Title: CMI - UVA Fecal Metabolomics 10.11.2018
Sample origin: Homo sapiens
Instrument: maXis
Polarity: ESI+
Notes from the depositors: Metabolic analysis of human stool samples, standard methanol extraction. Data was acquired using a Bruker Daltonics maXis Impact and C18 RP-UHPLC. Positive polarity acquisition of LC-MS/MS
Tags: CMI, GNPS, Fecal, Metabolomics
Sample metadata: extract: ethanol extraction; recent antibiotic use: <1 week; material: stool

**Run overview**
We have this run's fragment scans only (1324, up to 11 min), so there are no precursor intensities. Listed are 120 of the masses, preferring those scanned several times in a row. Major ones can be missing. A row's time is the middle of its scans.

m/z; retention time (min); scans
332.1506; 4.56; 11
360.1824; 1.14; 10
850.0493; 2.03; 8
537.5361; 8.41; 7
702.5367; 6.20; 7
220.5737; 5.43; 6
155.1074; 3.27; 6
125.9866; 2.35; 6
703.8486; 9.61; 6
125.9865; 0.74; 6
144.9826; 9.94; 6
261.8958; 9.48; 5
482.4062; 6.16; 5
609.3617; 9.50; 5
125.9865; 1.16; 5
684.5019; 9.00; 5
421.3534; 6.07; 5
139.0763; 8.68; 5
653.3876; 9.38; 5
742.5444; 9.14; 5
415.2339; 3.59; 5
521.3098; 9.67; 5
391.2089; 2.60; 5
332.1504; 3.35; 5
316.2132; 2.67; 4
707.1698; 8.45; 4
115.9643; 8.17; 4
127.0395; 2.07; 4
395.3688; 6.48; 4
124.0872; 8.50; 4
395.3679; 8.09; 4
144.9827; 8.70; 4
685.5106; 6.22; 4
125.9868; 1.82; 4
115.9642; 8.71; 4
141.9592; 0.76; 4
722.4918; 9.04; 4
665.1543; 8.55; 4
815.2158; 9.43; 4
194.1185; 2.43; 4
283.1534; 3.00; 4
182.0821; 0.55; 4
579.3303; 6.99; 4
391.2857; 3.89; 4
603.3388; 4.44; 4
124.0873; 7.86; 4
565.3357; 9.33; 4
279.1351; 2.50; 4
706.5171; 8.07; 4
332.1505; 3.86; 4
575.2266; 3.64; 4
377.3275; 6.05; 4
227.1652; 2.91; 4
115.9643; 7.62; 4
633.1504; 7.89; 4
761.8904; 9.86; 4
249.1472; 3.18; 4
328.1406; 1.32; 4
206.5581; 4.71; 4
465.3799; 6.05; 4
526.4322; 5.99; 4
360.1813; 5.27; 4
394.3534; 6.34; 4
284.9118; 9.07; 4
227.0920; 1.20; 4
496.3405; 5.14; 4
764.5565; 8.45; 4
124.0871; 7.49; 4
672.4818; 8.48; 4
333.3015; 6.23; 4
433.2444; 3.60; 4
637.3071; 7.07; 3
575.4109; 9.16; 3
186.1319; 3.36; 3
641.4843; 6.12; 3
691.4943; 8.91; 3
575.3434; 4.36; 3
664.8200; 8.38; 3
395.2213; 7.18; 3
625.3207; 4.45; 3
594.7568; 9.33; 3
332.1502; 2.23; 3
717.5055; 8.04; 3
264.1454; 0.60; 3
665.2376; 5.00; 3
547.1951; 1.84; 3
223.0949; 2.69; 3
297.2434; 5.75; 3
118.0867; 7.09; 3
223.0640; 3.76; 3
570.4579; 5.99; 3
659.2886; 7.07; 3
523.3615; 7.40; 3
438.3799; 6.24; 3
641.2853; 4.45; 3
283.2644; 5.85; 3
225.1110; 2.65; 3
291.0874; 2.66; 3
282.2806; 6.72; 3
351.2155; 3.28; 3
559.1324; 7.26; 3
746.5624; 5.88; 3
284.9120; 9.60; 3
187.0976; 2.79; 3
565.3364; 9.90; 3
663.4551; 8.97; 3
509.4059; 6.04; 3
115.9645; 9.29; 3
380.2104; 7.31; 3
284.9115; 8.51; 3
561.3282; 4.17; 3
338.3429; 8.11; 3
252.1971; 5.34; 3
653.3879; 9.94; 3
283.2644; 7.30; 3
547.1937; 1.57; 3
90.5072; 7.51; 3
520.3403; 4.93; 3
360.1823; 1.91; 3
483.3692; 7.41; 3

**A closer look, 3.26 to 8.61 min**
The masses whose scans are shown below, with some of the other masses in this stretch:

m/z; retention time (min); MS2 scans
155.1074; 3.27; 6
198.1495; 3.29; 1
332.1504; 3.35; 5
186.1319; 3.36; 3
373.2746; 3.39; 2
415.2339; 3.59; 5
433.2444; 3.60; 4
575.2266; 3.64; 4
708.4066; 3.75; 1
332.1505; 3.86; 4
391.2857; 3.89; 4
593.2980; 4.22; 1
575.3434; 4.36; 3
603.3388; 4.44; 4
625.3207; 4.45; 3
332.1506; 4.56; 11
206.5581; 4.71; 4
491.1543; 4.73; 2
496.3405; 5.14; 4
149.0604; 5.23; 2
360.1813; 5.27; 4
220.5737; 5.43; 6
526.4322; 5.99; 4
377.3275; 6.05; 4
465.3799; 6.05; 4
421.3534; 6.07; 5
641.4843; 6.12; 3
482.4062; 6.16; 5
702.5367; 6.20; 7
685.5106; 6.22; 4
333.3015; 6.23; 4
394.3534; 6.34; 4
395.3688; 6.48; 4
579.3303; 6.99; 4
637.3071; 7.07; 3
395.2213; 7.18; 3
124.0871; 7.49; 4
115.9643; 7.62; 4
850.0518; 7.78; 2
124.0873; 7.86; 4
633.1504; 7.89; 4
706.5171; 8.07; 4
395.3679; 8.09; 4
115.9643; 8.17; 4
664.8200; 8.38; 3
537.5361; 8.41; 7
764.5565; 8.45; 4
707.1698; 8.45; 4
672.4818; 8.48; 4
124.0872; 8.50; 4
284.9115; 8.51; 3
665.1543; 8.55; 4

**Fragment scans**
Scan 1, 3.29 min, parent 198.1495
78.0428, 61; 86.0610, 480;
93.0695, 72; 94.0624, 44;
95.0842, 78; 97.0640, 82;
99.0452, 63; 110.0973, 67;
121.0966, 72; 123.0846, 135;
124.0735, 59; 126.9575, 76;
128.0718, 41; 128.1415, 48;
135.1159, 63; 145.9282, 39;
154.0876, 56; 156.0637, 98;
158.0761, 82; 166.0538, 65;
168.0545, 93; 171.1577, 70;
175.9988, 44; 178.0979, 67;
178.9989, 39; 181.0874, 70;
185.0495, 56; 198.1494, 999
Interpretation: Likely formula C11H19NO2 ([M+H]+, ion C11H20NO2+).

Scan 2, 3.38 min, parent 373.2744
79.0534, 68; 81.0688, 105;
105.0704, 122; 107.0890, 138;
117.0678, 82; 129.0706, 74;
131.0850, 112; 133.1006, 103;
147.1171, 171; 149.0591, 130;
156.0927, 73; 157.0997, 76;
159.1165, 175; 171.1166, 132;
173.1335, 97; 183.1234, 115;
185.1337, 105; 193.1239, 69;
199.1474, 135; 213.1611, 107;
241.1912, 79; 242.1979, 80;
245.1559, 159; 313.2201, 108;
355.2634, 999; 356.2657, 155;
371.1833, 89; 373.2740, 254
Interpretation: The ion is C24H37O3+. Class: Steroids and steroid derivatives.
Annotated peaks: m/z 79.0534 C6H7+ | m/z 105.0704 C8H9+ | m/z 129.0706 C10H9+ | m/z 131.0850 C10H11+ | m/z 133.1006 C10H13+ | m/z 147.1171 C11H15+ | m/z 149.0591 C9H9O2+ | m/z 159.1165 C12H15+ | m/z 171.1166 C13H15+ | m/z 173.1335 C13H17+ | m/z 185.1337 C14H17+ (C10H20O3 lost) | m/z 193.1239 C12H17O2+ (C12H20O lost) | m/z 199.1474 C15H19+ (C9H18O3 lost) | m/z 245.1559 C16H21O2+ (C8H16O lost) | m/z 355.2634 C24H35O2+ (H2O lost) | m/z 373.2740 C24H37O3+ (precursor)

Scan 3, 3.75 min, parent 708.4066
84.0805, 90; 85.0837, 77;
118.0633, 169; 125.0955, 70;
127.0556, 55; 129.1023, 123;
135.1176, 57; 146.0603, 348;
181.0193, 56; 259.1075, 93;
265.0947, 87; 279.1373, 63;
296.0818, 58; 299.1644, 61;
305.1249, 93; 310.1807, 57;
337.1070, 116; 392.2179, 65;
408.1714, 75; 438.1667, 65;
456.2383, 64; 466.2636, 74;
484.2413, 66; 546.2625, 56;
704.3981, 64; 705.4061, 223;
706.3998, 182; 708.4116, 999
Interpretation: Low-mass fragments fit 135.1176 C10H15+, 127.0556 C10H7+, 84.0805 C5H10N+. Often a marker: 84.0805 (lysine or pipecolate immonium); isomers are possible. Formula: undetermined. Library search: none.

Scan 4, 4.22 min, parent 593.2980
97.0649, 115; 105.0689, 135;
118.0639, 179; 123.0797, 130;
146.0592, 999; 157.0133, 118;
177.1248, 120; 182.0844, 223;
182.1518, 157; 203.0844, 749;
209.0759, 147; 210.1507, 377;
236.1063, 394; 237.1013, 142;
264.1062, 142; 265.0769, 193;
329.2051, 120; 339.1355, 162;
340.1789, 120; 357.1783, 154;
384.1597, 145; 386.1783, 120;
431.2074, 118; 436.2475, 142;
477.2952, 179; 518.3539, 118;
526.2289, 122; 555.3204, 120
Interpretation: Best ion formula, uncertain: C32H41N4O7+. A better scan would help confirm this.
Annotated peaks: m/z 97.0649 C6H9O+ | m/z 123.0797 C6H9N3+• | m/z 146.0592 C7H6N4+• | m/z 157.0133 C6H5O5+ | m/z 177.1248 C7H17N2O3+ | m/z 182.0844 C12H10N2+• | m/z 210.1507 C12H20NO2+ | m/z 237.1013 C12H15NO4+• | m/z 329.2051 C11H29N4O7+ | m/z 339.1355 C19H19N2O4+ | m/z 340.1789 C20H24N2O3+• | m/z 357.1783 C15H25N4O6+ | m/z 384.1597 C25H22NO3+ | m/z 386.1783 C25H24NO3+

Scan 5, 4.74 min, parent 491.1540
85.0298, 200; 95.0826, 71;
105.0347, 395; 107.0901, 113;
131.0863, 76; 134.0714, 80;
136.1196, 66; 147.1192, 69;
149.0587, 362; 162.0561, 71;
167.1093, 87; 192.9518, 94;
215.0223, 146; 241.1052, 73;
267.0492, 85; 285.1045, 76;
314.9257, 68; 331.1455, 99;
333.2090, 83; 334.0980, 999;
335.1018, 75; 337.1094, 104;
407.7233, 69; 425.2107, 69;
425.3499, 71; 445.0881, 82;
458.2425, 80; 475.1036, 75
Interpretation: Low-mass fragments fit 134.0714 C7H8N3+, 131.0863 C10H11+. Formula: undetermined. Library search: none.

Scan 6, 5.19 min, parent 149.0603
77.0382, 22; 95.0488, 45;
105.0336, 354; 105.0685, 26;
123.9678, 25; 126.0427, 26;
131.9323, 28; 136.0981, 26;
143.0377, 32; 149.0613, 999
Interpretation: [M+H]+ of C9H8O2; best candidate, uncertain: Cinnamic acid, O=C(O)C=Cc1ccccc1.
Annotated peaks: m/z 77.0382 C6H5+ (C3H4O2 lost) | m/z 95.0488 C6H7O+ (C3H2O lost) | m/z 105.0336 C7H5O+ (C2H4O lost) | m/z 149.0613 C9H9O2+ (precursor)
Ranked candidates for C9H8O2 [M+H]+: Cinnamic acid, O=C(O)C=Cc1ccccc1: 0.53 | Vinyl benzoate, C=COC(=O)c1ccccc1: 0.12 | other: 0.35

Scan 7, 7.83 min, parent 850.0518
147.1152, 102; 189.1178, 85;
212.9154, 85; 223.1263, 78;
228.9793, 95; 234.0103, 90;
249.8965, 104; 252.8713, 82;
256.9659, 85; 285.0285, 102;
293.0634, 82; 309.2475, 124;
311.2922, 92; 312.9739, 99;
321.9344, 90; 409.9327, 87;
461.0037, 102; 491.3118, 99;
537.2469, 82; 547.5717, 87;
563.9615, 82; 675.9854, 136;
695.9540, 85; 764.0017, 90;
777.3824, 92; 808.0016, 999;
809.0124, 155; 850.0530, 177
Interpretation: Precursor loses C3H6 to 808.0016. Formula: undetermined. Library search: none.

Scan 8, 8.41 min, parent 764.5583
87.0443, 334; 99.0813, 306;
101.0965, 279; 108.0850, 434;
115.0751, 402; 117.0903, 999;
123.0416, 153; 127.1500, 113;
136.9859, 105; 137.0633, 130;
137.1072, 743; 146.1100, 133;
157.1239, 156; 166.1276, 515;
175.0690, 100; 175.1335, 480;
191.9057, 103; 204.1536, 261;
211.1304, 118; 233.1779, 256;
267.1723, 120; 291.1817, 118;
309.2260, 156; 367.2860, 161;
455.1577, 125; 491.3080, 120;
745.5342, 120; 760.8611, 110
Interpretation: Best ion formula, uncertain: C44H79NO7P+. A better scan would help confirm this.

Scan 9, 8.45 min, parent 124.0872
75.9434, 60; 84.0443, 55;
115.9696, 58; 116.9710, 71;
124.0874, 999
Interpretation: Best ion formula, uncertain: C6H10N3+.

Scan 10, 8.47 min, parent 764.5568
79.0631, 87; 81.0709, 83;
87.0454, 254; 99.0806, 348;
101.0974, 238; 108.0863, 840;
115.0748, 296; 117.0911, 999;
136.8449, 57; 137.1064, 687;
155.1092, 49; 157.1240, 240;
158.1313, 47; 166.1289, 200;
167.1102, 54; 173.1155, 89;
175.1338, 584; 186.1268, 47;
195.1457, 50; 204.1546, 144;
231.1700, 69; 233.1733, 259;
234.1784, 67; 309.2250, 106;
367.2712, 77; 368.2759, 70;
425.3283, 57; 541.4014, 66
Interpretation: Best ion formula, uncertain: C44H79NO7P+. A better scan would help confirm this.

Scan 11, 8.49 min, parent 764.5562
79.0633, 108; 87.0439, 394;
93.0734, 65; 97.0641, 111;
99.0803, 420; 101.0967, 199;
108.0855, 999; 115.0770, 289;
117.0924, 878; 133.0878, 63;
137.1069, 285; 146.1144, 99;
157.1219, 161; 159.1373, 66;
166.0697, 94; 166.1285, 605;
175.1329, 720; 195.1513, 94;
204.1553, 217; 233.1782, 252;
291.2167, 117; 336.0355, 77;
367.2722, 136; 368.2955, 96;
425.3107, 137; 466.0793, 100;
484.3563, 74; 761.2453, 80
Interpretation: Best ion formula, uncertain: C44H79NO7P+. A better scan would help confirm this.

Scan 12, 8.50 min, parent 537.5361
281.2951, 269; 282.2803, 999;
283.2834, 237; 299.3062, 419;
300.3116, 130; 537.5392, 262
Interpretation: Tentatively N-[2-(hexadecanoylamino)ethyl]hexadecanamide, CCCCCCCCCCCCCCCC(=O)NCCNC(=O)CCCCCCCCCCCCCCC or a related isomer (C34H68N2O2, [M+H]+). Class: Fatty Acyls.
Annotated peaks: m/z 281.2951 C18H37N2+ | m/z 282.2803 C18H36NO+ | m/z 299.3062 C18H39N2O+ | m/z 537.5392 C34H69N2O2+ (precursor)

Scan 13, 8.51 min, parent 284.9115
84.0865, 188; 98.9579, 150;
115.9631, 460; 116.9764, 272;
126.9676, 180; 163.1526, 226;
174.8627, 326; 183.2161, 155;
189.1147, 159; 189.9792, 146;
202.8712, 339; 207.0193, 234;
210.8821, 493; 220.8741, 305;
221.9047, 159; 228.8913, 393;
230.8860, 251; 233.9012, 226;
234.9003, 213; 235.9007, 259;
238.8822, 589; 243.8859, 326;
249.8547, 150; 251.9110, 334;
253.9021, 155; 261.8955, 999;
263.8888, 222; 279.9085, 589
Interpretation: Reads as inorganic or metal-containing ion. A better scan would help confirm this.

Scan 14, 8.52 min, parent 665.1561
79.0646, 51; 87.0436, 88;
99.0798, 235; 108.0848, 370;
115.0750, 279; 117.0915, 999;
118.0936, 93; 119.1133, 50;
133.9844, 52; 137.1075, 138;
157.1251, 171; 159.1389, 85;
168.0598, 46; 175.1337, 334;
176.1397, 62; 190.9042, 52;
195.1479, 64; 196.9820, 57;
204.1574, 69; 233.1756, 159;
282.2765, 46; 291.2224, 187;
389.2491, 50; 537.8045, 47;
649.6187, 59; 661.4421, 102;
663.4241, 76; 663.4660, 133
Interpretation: Low-mass fragments fit 159.1389 C9H19O2+, 137.1075 C8H13N2+, 87.0436 C4H7O2+. Formula: undetermined. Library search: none.

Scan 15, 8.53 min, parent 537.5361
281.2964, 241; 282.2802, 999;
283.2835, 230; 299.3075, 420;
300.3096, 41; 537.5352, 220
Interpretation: Tentatively N-[2-(hexadecanoylamino)ethyl]hexadecanamide, CCCCCCCCCCCCCCCC(=O)NCCNC(=O)CCCCCCCCCCCCCCC or a related isomer (C34H68N2O2, [M+H]+).
Annotated peaks: m/z 281.2964 C18H37N2+ | m/z 282.2802 C18H36NO+ | m/z 299.3075 C18H39N2O+ | m/z 537.5352 C34H69N2O2+ (precursor)

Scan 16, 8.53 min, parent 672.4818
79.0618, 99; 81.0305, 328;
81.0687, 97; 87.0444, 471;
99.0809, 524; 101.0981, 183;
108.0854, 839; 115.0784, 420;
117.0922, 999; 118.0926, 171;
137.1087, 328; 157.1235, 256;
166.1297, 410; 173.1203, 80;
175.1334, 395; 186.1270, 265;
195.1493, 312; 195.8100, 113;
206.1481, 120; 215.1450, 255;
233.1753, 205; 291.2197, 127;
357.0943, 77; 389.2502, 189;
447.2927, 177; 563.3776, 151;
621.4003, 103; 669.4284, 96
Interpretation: Low-mass fragments fit 157.1235 C9H17O2+, 137.1087 C8H13N2+, 117.0922 C6H13O2+, 87.0444 C4H7O2+. Formula: undetermined. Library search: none.

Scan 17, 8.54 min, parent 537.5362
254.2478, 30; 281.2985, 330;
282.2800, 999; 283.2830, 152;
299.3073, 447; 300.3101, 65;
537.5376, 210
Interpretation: Tentatively N-[2-(hexadecanoylamino)ethyl]hexadecanamide, CCCCCCCCCCCCCCCC(=O)NCCNC(=O)CCCCCCCCCCCCCCC or a related isomer (C34H68N2O2, [M+H]+). Class: Fatty Acyls.
Annotated peaks: m/z 282.2800 C18H36NO+ | m/z 299.3073 C18H39N2O+ | m/z 537.5376 C34H69N2O2+ (precursor)

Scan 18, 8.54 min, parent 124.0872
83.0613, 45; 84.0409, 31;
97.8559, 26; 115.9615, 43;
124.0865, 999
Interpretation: The ion is C6H10N3+.

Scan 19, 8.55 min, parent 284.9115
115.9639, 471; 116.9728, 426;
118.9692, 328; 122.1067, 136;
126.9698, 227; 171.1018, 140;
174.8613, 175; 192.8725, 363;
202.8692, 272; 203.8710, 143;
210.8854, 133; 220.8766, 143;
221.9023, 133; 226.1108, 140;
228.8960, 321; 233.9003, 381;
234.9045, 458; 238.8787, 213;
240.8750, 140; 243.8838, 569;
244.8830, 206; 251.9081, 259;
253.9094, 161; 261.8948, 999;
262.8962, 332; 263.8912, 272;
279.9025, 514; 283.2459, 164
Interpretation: Reads as inorganic or metal-containing ion. A better scan would help confirm this.

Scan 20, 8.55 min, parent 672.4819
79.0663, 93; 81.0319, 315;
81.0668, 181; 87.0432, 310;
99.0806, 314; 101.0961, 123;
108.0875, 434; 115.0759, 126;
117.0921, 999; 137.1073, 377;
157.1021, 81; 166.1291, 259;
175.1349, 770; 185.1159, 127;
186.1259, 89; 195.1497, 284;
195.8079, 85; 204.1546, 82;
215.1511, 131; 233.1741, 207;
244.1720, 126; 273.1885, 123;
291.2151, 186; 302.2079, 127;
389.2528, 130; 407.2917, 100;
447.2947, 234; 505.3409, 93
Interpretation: Low-mass fragments fit 157.1021 C12H13+, 137.1073 C8H13N2+, 117.0921 C6H13O2+. Formula: undetermined. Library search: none.

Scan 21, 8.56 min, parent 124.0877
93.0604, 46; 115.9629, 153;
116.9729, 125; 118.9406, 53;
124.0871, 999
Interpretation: Best ion formula, uncertain: C6H10N3+.

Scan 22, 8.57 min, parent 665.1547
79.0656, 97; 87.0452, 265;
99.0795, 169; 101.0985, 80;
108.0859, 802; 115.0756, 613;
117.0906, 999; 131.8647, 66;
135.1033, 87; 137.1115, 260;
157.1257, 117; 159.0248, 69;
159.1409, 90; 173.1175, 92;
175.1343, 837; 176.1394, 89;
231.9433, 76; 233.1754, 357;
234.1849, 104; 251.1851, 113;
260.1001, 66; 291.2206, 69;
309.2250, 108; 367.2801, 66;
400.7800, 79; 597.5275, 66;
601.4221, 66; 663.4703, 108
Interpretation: Low-mass fragments fit 87.0452 C4H7O2+. Formula: undetermined. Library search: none.

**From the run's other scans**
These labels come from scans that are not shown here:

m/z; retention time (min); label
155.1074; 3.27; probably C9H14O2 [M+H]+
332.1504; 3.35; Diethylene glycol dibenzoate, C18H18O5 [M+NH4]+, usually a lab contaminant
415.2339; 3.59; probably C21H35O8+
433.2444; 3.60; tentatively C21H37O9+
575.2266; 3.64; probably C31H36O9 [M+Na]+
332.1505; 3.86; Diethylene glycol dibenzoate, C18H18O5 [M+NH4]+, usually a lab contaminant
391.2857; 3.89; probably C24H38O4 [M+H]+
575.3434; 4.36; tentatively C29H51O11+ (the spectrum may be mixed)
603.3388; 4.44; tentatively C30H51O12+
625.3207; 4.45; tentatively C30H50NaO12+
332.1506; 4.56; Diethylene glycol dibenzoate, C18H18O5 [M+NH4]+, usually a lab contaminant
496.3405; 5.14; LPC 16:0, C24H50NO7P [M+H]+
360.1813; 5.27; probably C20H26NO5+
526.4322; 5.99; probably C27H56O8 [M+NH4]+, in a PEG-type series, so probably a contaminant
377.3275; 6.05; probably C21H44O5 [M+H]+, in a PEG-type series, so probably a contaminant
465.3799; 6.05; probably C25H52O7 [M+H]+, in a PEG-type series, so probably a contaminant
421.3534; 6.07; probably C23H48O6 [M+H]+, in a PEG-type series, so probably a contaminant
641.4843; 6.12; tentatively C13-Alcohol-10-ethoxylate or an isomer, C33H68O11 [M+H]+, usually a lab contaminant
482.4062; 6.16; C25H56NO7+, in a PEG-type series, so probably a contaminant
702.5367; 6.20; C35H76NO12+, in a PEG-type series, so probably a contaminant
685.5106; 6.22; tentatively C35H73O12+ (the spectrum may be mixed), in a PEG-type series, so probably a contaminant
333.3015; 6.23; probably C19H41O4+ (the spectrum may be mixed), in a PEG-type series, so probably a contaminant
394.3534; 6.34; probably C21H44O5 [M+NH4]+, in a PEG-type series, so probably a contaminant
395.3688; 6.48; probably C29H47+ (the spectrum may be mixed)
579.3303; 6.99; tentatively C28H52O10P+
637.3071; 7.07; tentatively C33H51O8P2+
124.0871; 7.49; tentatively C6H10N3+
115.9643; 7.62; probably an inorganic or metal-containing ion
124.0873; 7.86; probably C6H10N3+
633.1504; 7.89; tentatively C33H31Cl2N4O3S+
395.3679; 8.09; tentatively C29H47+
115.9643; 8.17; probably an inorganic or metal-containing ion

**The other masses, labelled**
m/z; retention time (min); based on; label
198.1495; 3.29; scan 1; probably C11H19NO2 [M+H]+
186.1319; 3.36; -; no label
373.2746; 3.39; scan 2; C24H37O3+
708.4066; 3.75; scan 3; no label
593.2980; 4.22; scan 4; tentatively C32H41N4O7+
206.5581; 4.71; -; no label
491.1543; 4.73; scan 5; no label
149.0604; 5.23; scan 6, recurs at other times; tentatively Cinnamic acid, C9H8O2 [M+H]+ (perhaps background, or a peak's tail)
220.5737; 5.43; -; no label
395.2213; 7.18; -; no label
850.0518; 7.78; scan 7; no label
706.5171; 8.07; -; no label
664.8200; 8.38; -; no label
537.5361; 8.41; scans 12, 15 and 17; tentatively N-[2-(hexadecanoylamino)ethyl]hexadecanamide or an isomer, C34H68N2O2 [M+H]+, usually a lab contaminant
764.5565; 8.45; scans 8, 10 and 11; tentatively C44H79NO7P+
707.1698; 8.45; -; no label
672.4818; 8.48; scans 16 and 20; no label
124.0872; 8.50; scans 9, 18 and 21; tentatively C6H10N3+
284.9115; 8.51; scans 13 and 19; probably an inorganic or metal-containing ion
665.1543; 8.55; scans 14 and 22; no label